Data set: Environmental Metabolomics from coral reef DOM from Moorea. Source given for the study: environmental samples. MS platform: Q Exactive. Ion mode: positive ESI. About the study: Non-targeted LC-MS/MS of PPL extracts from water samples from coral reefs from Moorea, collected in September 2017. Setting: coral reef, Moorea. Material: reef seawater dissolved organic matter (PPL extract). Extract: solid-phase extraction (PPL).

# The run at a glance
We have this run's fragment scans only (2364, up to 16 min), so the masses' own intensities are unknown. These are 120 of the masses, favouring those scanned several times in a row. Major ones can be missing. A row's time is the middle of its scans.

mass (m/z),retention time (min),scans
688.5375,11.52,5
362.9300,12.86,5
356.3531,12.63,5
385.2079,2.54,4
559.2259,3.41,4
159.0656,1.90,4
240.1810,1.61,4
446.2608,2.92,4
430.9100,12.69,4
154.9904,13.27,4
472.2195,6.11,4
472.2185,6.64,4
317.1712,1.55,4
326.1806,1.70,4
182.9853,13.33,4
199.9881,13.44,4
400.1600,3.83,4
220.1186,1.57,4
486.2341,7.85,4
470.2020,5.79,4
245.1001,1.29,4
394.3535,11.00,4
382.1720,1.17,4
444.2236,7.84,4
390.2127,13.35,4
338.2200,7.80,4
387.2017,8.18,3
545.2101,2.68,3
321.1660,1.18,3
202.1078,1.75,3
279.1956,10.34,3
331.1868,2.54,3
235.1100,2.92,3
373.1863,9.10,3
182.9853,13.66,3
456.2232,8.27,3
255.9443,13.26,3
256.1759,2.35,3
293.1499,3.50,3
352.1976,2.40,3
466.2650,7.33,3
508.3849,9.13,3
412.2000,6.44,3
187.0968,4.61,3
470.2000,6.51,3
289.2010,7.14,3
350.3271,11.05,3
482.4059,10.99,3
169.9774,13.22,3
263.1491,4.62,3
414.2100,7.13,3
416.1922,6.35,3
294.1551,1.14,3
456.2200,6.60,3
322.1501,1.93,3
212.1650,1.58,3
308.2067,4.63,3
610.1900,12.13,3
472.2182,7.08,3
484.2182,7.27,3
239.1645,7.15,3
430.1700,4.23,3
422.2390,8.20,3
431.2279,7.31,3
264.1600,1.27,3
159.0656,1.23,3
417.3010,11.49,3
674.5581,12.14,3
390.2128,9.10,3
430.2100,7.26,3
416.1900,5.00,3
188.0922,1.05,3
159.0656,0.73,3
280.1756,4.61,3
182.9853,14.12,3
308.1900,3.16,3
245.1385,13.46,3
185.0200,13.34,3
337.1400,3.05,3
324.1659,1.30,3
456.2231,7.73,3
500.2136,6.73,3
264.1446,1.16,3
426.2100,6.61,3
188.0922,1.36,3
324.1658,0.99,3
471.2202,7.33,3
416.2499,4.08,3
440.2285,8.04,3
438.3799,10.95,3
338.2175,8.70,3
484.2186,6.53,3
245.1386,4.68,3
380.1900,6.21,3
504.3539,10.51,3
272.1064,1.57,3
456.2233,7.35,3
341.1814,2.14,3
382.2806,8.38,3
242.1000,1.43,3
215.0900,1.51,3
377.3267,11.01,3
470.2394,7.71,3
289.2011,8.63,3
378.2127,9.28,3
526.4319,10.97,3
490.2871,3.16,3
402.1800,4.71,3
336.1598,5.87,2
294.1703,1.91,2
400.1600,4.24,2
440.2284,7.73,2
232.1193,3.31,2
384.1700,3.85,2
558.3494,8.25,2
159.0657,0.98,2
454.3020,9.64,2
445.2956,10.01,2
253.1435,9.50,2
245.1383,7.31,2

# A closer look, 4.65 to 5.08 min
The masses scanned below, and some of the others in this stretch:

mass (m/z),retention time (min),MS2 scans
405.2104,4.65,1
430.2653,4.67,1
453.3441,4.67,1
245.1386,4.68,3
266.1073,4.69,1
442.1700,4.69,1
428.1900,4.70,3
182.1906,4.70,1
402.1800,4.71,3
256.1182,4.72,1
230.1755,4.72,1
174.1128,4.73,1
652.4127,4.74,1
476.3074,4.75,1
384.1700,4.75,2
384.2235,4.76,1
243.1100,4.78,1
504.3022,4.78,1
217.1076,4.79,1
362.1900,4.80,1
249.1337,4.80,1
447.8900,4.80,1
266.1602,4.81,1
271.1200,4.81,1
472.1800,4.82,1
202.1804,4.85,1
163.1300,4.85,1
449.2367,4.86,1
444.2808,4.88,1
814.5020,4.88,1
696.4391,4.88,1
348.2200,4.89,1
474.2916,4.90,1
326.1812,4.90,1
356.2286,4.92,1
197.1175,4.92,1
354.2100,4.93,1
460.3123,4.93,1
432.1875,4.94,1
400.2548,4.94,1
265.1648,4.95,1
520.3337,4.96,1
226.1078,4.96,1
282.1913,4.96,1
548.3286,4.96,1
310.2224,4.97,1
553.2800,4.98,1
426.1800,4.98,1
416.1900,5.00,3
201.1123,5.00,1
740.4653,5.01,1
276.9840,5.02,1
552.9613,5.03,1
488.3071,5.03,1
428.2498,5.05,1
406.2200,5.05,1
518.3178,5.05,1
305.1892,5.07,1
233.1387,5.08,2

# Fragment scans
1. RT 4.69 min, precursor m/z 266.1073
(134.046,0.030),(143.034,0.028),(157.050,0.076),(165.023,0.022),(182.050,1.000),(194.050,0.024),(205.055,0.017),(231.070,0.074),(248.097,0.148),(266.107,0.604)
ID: Likely CSc1nc(NCC=C(C)CO)c2[nH]cnc2n1 (C11H15N5OS, [M+H]+). (p = 0.80). Class: Imidazopyrimidines.
Peaks:
- 182.050 C6H8N5S+ from *Nc1nc(SC)nc2nc[nH]c12
- 231.070 C11H11N4S+ loss of H2O + NH3
- 248.097 C11H14N5S+ loss of H2O
- 266.107 precursor
Structure candidates for C11H15N5OS [M+H]+, most likely first:
- CSc1nc(NCC=C(C)CO)c2[nH]cnc2n1: 80%
- none of these: 20%

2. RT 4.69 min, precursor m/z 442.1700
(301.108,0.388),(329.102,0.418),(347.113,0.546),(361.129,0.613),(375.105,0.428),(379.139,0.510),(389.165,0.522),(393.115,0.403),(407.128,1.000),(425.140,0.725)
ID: C20H28NO10+; most likely C20H24O10 as [M+NH4]+. No structure assigned. (p = 0.96).
Peaks:
- 301.108 C17H17O5+
- 329.102 C18H17O6+
- 347.113 C18H19O7+
- 361.129 C19H21O7+
- 379.139 C19H23O8+ loss of CH5NO2

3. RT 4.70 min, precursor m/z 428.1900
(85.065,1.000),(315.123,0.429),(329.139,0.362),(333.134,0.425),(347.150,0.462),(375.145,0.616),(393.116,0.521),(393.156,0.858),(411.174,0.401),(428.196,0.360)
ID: C20H30NO9+; most likely C20H26O9 as [M+NH4]+. No structure assigned. (p = 0.98).
Peaks:
- 85.065 C5H9O+
- 315.123 C18H19O5+
- 329.139 C19H21O5+
- 333.134 C18H21O6+
- 347.150 C19H23O6+
- 375.145 C20H23O7+ loss of 2 H2O + NH3
- 393.156 C20H25O8+ loss of H2O + NH3
- 428.196 precursor

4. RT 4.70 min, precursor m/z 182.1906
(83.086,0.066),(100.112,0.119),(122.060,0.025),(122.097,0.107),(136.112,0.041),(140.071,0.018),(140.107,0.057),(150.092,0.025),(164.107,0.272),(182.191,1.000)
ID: Ion formula C12H24N+; adduct and structure open.

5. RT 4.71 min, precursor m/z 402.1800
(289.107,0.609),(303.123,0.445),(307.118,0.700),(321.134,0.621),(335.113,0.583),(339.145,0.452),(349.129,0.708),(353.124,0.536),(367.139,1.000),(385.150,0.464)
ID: Probably not a sample metabolite as such: calcium adduct ion, CaC17H32NO7+. (p = 0.85)

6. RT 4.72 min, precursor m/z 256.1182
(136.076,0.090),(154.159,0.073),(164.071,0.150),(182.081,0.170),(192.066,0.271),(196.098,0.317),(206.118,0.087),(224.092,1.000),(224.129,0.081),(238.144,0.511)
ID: C12H18NO5+; most likely C12H17NO5 as [M+H]+. No structure assigned. (p = 0.90).
Peaks:
- 136.076 C8H10NO+ loss of C4H8O4
- 164.071 C9H10NO2+ loss of C3H8O3
- 182.081 C9H12NO3+ loss of C3H6O2
- 192.066 C10H10NO3+
- 196.098 C10H14NO3+ loss of C2H4O2
- 224.092 C11H14NO4+ loss of CH4O
Structure candidates for C12H17NO5 [M+H]+, most likely first:
- COC(=O)CCC1(C)C=C(CC(=O)OC)NC1=O: 8%
- COC(=O)C=C1CNC(=O)C1(C)CCC(=O)OC: 6%
- COC(=O)CCC1C(=O)NC2(C)OC(=O)CC12C: 4%
- none of these: 82%

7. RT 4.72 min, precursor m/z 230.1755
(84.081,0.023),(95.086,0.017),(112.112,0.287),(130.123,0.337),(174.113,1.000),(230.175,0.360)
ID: Likely Icaridin, CCC(C)OC(=O)N1CCCCC1CCO (C12H23NO3, [M+H]+). (p = 0.81).
Peaks:
- 112.112 C7H14N+ loss of C5H10O3
- 130.123 C7H16NO+ from *N1CCCCC1CCO
- 174.113 C8H16NO3+ from *OC(=O)N1CCCCC1CCO
- 230.175 precursor
Structure candidates for C12H23NO3 [M+H]+, most likely first:
- Icaridin, CCC(C)OC(=O)N1CCCCC1CCO: 81%
- none of these: 19%

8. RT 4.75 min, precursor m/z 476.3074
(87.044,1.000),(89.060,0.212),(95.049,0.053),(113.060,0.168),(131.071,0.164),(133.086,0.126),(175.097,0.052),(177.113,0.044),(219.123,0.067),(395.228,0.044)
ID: Likely decaethylene glycol, OCCOCCOCCOCCOCCOCCOCCOCCOCCOCCO (C20H42O11, [M+NH4]+). (p = 0.73). Class: Organooxygen compounds.
Peaks:
- 87.044 C4H7O2+
- 89.060 C4H9O2+ from *CCOCCO
- 95.049 C6H7O+
- 113.060 C6H9O2+
- 131.071 C6H11O3+
- 133.086 C6H13O3+ from *CCOCCOCCO
- 175.097 C8H15O4+
- 177.113 C8H17O4+ from *CCOCCOCCOCCO
- 219.123 C10H19O5+
- 395.228 C18H35O9+
Structure candidates for C20H42O11 [M+NH4]+, most likely first:
- decaethylene glycol, OCCOCCOCCOCCOCCOCCOCCOCCOCCOCCO: 73%
- COC(COCCOCCOCCOCCOCCOCCOCCOCCO)OC: 3%
- none of these: 24%

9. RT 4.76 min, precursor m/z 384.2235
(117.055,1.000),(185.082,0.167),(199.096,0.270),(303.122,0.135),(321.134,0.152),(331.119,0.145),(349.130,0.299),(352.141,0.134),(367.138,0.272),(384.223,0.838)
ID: Tentative composition C16H34NO9+. A better scan would help confirm this.

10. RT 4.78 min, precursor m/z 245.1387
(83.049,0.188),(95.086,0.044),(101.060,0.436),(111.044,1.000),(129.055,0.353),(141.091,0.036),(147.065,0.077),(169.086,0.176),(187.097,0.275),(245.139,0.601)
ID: Ion formula C12H21O5+; adduct and structure open. (p = 0.99).
Peaks:
- 83.049 C5H7O+ loss of C7H14O4
- 95.086 C7H11+ loss of C5H10O5
- 101.060 C5H9O2+ loss of C7H12O3
- 111.044 C6H7O2+ loss of C6H14O3
- 129.055 C6H9O3+ loss of C6H12O2
- 147.065 C6H11O4+ loss of C6H10O
- 169.086 C9H13O3+ loss of C3H8O2
- 187.097 C9H15O4+ loss of C3H6O
- 245.139 precursor

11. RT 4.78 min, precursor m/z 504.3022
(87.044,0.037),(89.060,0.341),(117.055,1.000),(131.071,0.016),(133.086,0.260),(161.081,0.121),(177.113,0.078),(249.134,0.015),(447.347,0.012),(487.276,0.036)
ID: Likely COC(=O)COCCOCCOCCOCCOCCOCCOCCOCCOCCO (C21H42O12, [M+NH4]+). (p = 0.78).
Peaks:
- 89.060 C4H9O2+ from *CCOCCO
- 117.055 C5H9O3+
- 133.086 C6H13O3+ from *CCOCCOCCO
- 161.081 C7H13O4+
- 177.113 C8H17O4+ from *CCOCCOCCOCCO
Structure candidates for C21H42O12 [M+NH4]+, most likely first:
- COC(=O)COCCOCCOCCOCCOCCOCCOCCOCCOCCO: 78%
- none of these: 22%

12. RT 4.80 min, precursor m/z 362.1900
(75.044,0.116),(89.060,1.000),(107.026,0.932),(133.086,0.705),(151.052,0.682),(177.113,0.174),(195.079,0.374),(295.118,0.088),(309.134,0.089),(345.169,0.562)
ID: Small ions: 133.086 C6H13O3+, 89.060 C4H9O2+, 75.044 C3H7O2+. Possible markers: 133.086 (polyethylene glycol unit), 89.060 (polyethylene glycol unit).

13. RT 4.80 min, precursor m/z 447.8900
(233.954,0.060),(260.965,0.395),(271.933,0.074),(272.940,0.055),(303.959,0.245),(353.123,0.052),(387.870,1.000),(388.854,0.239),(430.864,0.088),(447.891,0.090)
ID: Reads as inorganic or metal-containing ion. (p = 0.80)

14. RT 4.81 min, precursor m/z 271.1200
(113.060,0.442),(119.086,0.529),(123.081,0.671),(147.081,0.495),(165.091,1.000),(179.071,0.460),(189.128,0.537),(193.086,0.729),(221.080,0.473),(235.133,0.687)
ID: Small ions: 165.091 C10H13O2+, 123.081 C8H11O+, 119.086 C9H11+, 113.060 C6H9O2+.

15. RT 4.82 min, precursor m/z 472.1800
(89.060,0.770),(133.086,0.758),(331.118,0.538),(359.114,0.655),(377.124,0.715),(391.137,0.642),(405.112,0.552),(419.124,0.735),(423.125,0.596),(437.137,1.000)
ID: C21H30NO11+; most likely C21H26O11 as [M+NH4]+. No structure assigned.

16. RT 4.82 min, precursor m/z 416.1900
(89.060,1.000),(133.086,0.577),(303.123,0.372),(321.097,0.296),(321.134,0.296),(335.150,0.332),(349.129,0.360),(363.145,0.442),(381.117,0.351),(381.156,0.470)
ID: C19H30NO9+; most likely C19H26O9 as [M+NH4]+. No structure assigned. (p = 0.96).
Peaks:
- 89.060 C4H9O2+
- 133.086 C6H13O3+
- 303.123 C17H19O5+
- 321.097 C16H17O7+
- 321.134 C17H21O6+
- 335.150 C18H23O6+
- 349.129 C18H21O7+
- 363.145 C19H23O7+ loss of 2 H2O + NH3
- 381.156 C19H25O8+ loss of H2O + NH3

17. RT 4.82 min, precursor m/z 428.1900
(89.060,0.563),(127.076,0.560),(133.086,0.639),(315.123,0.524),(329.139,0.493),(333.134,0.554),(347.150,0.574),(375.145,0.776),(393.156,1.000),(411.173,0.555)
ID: C20H30NO9+; most likely C20H26O9 as [M+NH4]+. No structure assigned. (p = 0.97).
Peaks:
- 89.060 C4H9O2+
- 127.076 C7H11O2+
- 133.086 C6H13O3+
- 315.123 C18H19O5+
- 329.139 C19H21O5+
- 333.134 C18H21O6+
- 347.150 C19H23O6+
- 375.145 C20H23O7+ loss of 2 H2O + NH3
- 393.156 C20H25O8+ loss of H2O + NH3

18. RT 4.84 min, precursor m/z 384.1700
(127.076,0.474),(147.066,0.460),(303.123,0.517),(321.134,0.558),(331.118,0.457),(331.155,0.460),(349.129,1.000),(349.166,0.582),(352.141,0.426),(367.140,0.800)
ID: Small ions: 147.066 C6H11O4+, 127.076 C7H11O2+.

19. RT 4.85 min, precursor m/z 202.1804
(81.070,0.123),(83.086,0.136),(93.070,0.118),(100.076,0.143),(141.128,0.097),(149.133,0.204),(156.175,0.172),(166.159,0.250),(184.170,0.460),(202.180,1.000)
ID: C11H24NO2+; most likely C11H23NO2 as [M+H]+. No structure assigned. (p = 0.88).
Peaks:
- 81.070 C6H9+
- 83.086 C6H11+ loss of C5H13NO2
- 93.070 C7H9+
- 100.076 C5H10NO+ loss of C6H14O
- 141.128 C9H17O+ loss of C2H7NO
- 149.133 C11H17+ loss of 2 H2O + NH3
- 156.175 C10H22N+ loss of CH2O2
- 166.159 C11H20N+ loss of 2 H2O
- 184.170 C11H22NO+ loss of H2O
- 202.180 precursor

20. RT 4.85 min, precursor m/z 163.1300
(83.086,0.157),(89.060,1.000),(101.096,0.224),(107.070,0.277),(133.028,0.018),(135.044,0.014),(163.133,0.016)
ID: Small ions: 89.060 C4H9O2+. Possible markers: 89.060 (polyethylene glycol unit).

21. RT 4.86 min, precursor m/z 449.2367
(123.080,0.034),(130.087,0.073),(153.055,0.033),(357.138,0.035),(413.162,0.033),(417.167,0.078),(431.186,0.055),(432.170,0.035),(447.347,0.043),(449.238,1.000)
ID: Small ions: 153.055 C8H9O3+, 130.087 C6H12NO2+, 123.080 C8H11O+.

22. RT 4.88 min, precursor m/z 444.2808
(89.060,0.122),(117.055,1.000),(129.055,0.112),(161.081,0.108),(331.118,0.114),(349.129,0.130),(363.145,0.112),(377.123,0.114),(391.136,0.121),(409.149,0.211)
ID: C19H42NO10+; most likely C19H38O10 as [M+NH4]+. No structure assigned. A better scan would help confirm this. (p = 0.83).
Peaks:
- 89.060 C4H9O2+
- 117.055 C5H9O3+
- 129.055 C6H9O3+
- 161.081 C7H13O4+

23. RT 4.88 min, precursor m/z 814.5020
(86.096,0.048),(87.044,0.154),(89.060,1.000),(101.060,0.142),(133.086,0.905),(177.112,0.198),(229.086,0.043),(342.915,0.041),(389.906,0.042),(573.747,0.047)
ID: C35H76NO19+; most likely C35H72O19 as [M+NH4]+. No structure assigned. (p = 0.87).
Peaks:
- 87.044 C4H7O2+
- 89.060 C4H9O2+
- 101.060 C5H9O2+
- 133.086 C6H13O3+
- 177.112 C8H17O4+
- 229.086 C14H13O3+
Structure candidates for C35H72O19 [M+NH4]+, most likely first:
- OCCOCCOCCOCCOCCOCCOCCOCCOCCOCCOCCOCCOCCOCCOCCOCCOCC(O)CO (in silico): 8%
- OCCOCCOCCOCCOCC(COCCOCCOCCO)(COCCOCCOCCOCCO)COCCOCCOCCOCCO: 5%
- none of these: 87%

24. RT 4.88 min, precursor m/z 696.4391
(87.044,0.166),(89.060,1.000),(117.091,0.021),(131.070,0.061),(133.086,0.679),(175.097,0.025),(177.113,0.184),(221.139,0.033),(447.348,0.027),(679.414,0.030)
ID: Likely HO-PEG15-OH, OCCOCCOCCOCCOCCOCCOCCOCCOCCOCCOCCOCCOCCOCCOCCO (C30H62O16, [M+NH4]+). (p = 0.89). Class: Organooxygen compounds.
Peaks:
- 87.044 C4H7O2+
- 89.060 C4H9O2+ from *CCOCCO
- 131.070 C6H11O3+
- 133.086 C6H13O3+ from *CCOCCOCCO
- 177.113 C8H17O4+ from *CCOCCOCCOCCO
Structure candidates for C30H62O16 [M+NH4]+, most likely first:
- HO-PEG15-OH, OCCOCCOCCOCCOCCOCCOCCOCCOCCOCCOCCOCCOCCOCCOCCO: 89%
- none of these: 11%

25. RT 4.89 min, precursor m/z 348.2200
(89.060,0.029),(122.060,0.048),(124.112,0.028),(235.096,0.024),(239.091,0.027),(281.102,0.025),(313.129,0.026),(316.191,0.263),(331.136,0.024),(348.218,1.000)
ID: Small ions: 124.112 C8H14N+, 122.060 C7H8NO+, 89.060 C4H9O2+.

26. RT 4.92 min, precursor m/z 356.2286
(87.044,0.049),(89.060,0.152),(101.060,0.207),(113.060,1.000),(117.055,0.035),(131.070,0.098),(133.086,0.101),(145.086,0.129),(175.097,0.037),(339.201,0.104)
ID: C15H34NO8+; most likely C15H30O8 as [M+NH4]+. No structure assigned. (p = 0.97).
Peaks:
- 87.044 C4H7O2+
- 89.060 C4H9O2+
- 101.060 C5H9O2+
- 113.060 C6H9O2+
- 131.070 C6H11O3+
- 133.086 C6H13O3+
- 145.086 C7H13O3+
- 339.201 C15H31O8+ loss of NH3

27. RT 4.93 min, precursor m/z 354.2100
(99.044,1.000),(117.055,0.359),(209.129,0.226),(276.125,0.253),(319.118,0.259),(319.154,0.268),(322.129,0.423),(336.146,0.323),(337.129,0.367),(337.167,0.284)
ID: Small ions: 117.055 C5H9O3+, 99.044 C5H7O2+.

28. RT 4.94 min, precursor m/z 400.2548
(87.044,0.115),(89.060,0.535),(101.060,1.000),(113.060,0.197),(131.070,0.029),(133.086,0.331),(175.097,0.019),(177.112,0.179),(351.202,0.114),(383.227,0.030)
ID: C17H38NO9+; most likely C17H34O9 as [M+NH4]+. No structure assigned. (p = 0.98).
Peaks:
- 87.044 C4H7O2+
- 89.060 C4H9O2+
- 101.060 C5H9O2+
- 113.060 C6H9O2+
- 133.086 C6H13O3+
- 177.112 C8H17O4+
- 351.202 C16H31O8+

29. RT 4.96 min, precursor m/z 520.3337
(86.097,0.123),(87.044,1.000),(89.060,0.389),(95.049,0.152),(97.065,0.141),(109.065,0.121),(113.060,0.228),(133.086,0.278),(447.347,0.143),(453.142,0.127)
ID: Likely undecaethylene glycol, OCCOCCOCCOCCOCCOCCOCCOCCOCCOCCOCCO (C22H46O12, [M+NH4]+). (p = 0.85). Class: Organooxygen compounds.
Peaks:
- 87.044 C4H7O2+
- 89.060 C4H9O2+ from *CCOCCO
- 95.049 C6H7O+
- 97.065 C6H9O+
- 109.065 C7H9O+
- 113.060 C6H9O2+
- 133.086 C6H13O3+ from *CCOCCOCCO
Structure candidates for C22H46O12 [M+NH4]+, most likely first:
- undecaethylene glycol, OCCOCCOCCOCCOCCOCCOCCOCCOCCOCCOCCO: 85%
- none of these: 15%

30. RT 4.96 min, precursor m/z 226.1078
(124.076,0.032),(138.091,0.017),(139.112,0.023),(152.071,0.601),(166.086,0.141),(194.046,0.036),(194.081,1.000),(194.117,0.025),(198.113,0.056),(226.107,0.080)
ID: C11H16NO4+; most likely C11H15NO4 as [M+H]+. No structure assigned. (p = 0.90).
Peaks:
- 152.071 C8H10NO2+ loss of C3H6O2
- 166.086 C9H12NO2+ loss of C2H4O2
- 194.081 C10H12NO3+ loss of CH4O
- 198.113 C10H16NO3+ loss of CO
- 226.107 precursor

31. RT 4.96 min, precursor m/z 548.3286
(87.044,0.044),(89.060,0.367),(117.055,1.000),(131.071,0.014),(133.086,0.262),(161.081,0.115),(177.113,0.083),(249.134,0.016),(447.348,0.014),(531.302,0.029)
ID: Likely COC(=O)COCCOCCOCCOCCOCCOCCOCCOCCOCCOCCO (C23H46O13, [M+NH4]+). (p = 0.73). Class: Carboxylic acids and derivatives.
Peaks:
- 87.044 C4H7O2+
- 89.060 C4H9O2+ from *CCOCCO
- 117.055 C5H9O3+
- 133.086 C6H13O3+ from *CCOCCOCCO
- 161.081 C7H13O4+
- 177.113 C8H17O4+ from *CCOCCOCCOCCO
Structure candidates for C23H46O13 [M+NH4]+, most likely first:
- COC(=O)COCCOCCOCCOCCOCCOCCOCCOCCOCCOCCO: 73%
- O=C(O)CCOCCOCCOCCOCCOCCOCCOCCOCCOCCOCCO: 4%
- none of these: 23%

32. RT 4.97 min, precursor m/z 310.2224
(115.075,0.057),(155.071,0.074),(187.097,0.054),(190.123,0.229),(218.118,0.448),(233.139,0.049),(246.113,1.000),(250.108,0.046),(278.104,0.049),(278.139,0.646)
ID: No annotation.

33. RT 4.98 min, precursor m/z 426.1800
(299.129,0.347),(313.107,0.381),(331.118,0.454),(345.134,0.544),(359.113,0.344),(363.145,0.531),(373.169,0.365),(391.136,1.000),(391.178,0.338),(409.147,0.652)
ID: Not annotated.

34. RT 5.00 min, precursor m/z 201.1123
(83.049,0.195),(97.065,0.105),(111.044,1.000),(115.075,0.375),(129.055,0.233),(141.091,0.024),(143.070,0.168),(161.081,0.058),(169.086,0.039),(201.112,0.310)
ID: Ion formula C10H17O4+; adduct and structure open. May be an in-source fragment. (p = 1.00).
Peaks:
- 83.049 C5H7O+ loss of C5H10O3
- 97.065 C6H9O+ loss of C4H8O3
- 111.044 C6H7O2+ loss of C4H10O2
- 115.075 C6H11O2+ loss of C4H6O2
- 129.055 C6H9O3+ loss of C4H8O
- 143.070 C7H11O3+ loss of C3H6O
- 161.081 C7H13O4+ loss of C3H4
- 201.112 precursor

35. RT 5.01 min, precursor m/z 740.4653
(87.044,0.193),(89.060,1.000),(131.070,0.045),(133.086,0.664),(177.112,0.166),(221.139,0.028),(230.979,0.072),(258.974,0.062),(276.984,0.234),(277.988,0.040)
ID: Likely HO-PEG16-OH, OCCOCCOCCOCCOCCOCCOCCOCCOCCOCCOCCOCCOCCOCCOCCOCCO (C32H66O17, [M+NH4]+). (p = 0.82). Class: Organooxygen compounds.
Peaks:
- 87.044 C4H7O2+
- 89.060 C4H9O2+ from *CCOCCO
- 131.070 C6H11O3+
- 133.086 C6H13O3+ from *CCOCCOCCO
- 177.112 C8H17O4+ from *CCOCCOCCOCCO
Structure candidates for C32H66O17 [M+NH4]+, most likely first:
- HO-PEG16-OH, OCCOCCOCCOCCOCCOCCOCCOCCOCCOCCOCCOCCOCCOCCOCCOCCO: 82%
- none of these: 18%

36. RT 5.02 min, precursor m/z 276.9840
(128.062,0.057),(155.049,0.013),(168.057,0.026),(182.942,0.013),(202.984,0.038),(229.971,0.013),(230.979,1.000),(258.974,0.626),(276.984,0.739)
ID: Reads as inorganic or metal-containing ion. (p = 0.80)

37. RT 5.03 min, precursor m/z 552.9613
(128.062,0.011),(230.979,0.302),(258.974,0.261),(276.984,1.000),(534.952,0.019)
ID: Reads as inorganic or metal-containing ion. (p = 0.80)

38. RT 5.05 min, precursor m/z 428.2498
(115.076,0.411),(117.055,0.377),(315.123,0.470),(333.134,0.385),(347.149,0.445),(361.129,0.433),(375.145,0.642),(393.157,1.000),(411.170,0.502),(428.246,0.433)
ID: C18H38NO10+; most likely C18H34O10 as [M+NH4]+. No structure assigned. Some main peaks are unassigned, so the spectrum may be mixed.

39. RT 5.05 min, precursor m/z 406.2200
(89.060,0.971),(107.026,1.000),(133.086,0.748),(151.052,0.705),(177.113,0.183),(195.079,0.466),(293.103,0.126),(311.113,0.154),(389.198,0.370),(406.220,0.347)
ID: C16H37ClNO8+; most likely C16H33ClO8 as [M+NH4]+. No structure assigned. (p = 0.95). Class: Organooxygen compounds.
Peaks:
- 89.060 C4H9O2+
- 107.026 C4H8ClO+
- 133.086 C6H13O3+
- 151.052 C6H12ClO2+
- 177.113 C8H17O4+
- 195.079 C8H16ClO3+
- 406.220 precursor
Structure candidates for C16H33ClO8 [M+NH4]+, most likely first:
- OCCOCCOCCOCCOCCOCCOCCOCCCl: 47%
- none of these: 53%

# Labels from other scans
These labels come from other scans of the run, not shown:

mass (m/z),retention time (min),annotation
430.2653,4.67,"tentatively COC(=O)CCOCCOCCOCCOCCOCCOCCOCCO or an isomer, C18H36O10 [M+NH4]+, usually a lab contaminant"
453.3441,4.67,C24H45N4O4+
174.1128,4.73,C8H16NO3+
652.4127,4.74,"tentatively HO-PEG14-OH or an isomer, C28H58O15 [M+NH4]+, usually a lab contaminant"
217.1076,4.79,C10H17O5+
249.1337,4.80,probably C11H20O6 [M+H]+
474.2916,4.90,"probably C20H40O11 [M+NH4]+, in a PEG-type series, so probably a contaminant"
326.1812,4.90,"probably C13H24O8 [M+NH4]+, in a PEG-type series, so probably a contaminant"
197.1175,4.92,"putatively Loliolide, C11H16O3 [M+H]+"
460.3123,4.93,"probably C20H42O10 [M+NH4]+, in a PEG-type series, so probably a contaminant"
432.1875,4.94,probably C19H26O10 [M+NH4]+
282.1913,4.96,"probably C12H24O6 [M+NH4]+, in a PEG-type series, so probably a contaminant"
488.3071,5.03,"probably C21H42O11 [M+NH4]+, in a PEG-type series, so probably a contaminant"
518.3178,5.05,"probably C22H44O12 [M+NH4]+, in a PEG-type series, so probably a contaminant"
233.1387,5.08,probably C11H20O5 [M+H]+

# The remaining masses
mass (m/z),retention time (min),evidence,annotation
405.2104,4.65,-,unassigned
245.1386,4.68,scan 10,C12H21O5+
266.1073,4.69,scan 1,"likely CSc1nc(NCC=C(C)CO)c2[nH]cnc2n1, C11H15N5OS [M+H]+"
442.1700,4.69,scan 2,probably C20H24O10 [M+NH4]+
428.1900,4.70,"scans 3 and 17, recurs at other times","probably C20H26O9 [M+NH4]+ (perhaps background, or a peak's tail)"
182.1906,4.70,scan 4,probably C12H24N+
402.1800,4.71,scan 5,probably a calcium adduct ion
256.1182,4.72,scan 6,probably C12H17NO5 [M+H]+
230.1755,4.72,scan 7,"likely Icaridin, C12H23NO3 [M+H]+"
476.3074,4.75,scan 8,"likely decaethylene glycol, C20H42O11 [M+NH4]+, usually a lab contaminant"
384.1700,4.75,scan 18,unassigned
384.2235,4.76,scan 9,tentatively C16H34NO9+
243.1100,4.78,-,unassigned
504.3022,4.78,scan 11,"likely COC(=O)COCCOCCOCCOCCOCCOCCOCCOCCOCCO, C21H42O12 [M+NH4]+, usually a lab contaminant"
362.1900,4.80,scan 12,unassigned
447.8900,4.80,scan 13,probably an inorganic or metal-containing ion
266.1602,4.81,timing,probably [M+NH4]+ of the molecule that gives 249.1337 (C11H20O6)
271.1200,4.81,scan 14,unassigned
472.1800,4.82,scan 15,probably C21H26O11 [M+NH4]+
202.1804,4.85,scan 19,probably C11H23NO2 [M+H]+
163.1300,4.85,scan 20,unassigned
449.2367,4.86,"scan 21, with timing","probably [M+Na]+ of the molecule that gives 444.2808 (C19H38O10), in a PEG-type series, so probably a contaminant"
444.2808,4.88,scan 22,"probably C19H38O10 [M+NH4]+, in a PEG-type series, so probably a contaminant"
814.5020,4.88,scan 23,probably C35H72O19 [M+NH4]+
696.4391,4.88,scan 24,"likely HO-PEG15-OH, C30H62O16 [M+NH4]+, usually a lab contaminant"
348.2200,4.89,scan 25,unassigned
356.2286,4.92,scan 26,"probably C15H30O8 [M+NH4]+, in a PEG-type series, so probably a contaminant"
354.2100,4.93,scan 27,unassigned
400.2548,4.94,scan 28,"probably C17H34O9 [M+NH4]+, in a PEG-type series, so probably a contaminant"
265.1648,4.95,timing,"probably [M+H]+ of the molecule that gives 282.1913 (C12H24O6), in a PEG-type series, so probably a contaminant"
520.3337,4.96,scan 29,"likely undecaethylene glycol, C22H46O12 [M+NH4]+, usually a lab contaminant"
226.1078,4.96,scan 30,probably C11H15NO4 [M+H]+
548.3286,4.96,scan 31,"likely COC(=O)COCCOCCOCCOCCOCCOCCOCCOCCOCCOCCO, C23H46O13 [M+NH4]+, usually a lab contaminant"
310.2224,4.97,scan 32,unassigned
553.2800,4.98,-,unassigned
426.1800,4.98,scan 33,unassigned
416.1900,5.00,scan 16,probably C19H26O9 [M+NH4]+
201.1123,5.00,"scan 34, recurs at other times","C10H17O4+ (perhaps background, or a peak's tail)"
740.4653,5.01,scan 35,"likely HO-PEG16-OH, C32H66O17 [M+NH4]+, usually a lab contaminant"
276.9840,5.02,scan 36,probably an inorganic or metal-containing ion
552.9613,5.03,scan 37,probably an inorganic or metal-containing ion
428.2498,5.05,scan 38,probably C18H34O10 [M+NH4]+ (the spectrum may be mixed)
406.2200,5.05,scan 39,probably C16H33ClO8 [M+NH4]+
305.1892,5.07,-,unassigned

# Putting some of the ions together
- At 4.80 min, 2 masses probably come from one molecule, C11H20O6: 249.1337 [M+H]+ and 266.1602 [M+NH4]+.
- At 4.88 min, 2 masses probably come from one molecule, C19H38O10, in a PEG-type series, so probably a contaminant: 444.2808 [M+NH4]+ and 449.2367 [M+Na]+.
- At 4.96 min, 2 masses probably come from one molecule, C12H24O6, in a PEG-type series, so probably a contaminant: 282.1913 [M+NH4]+ and 265.1648 [M+H]+.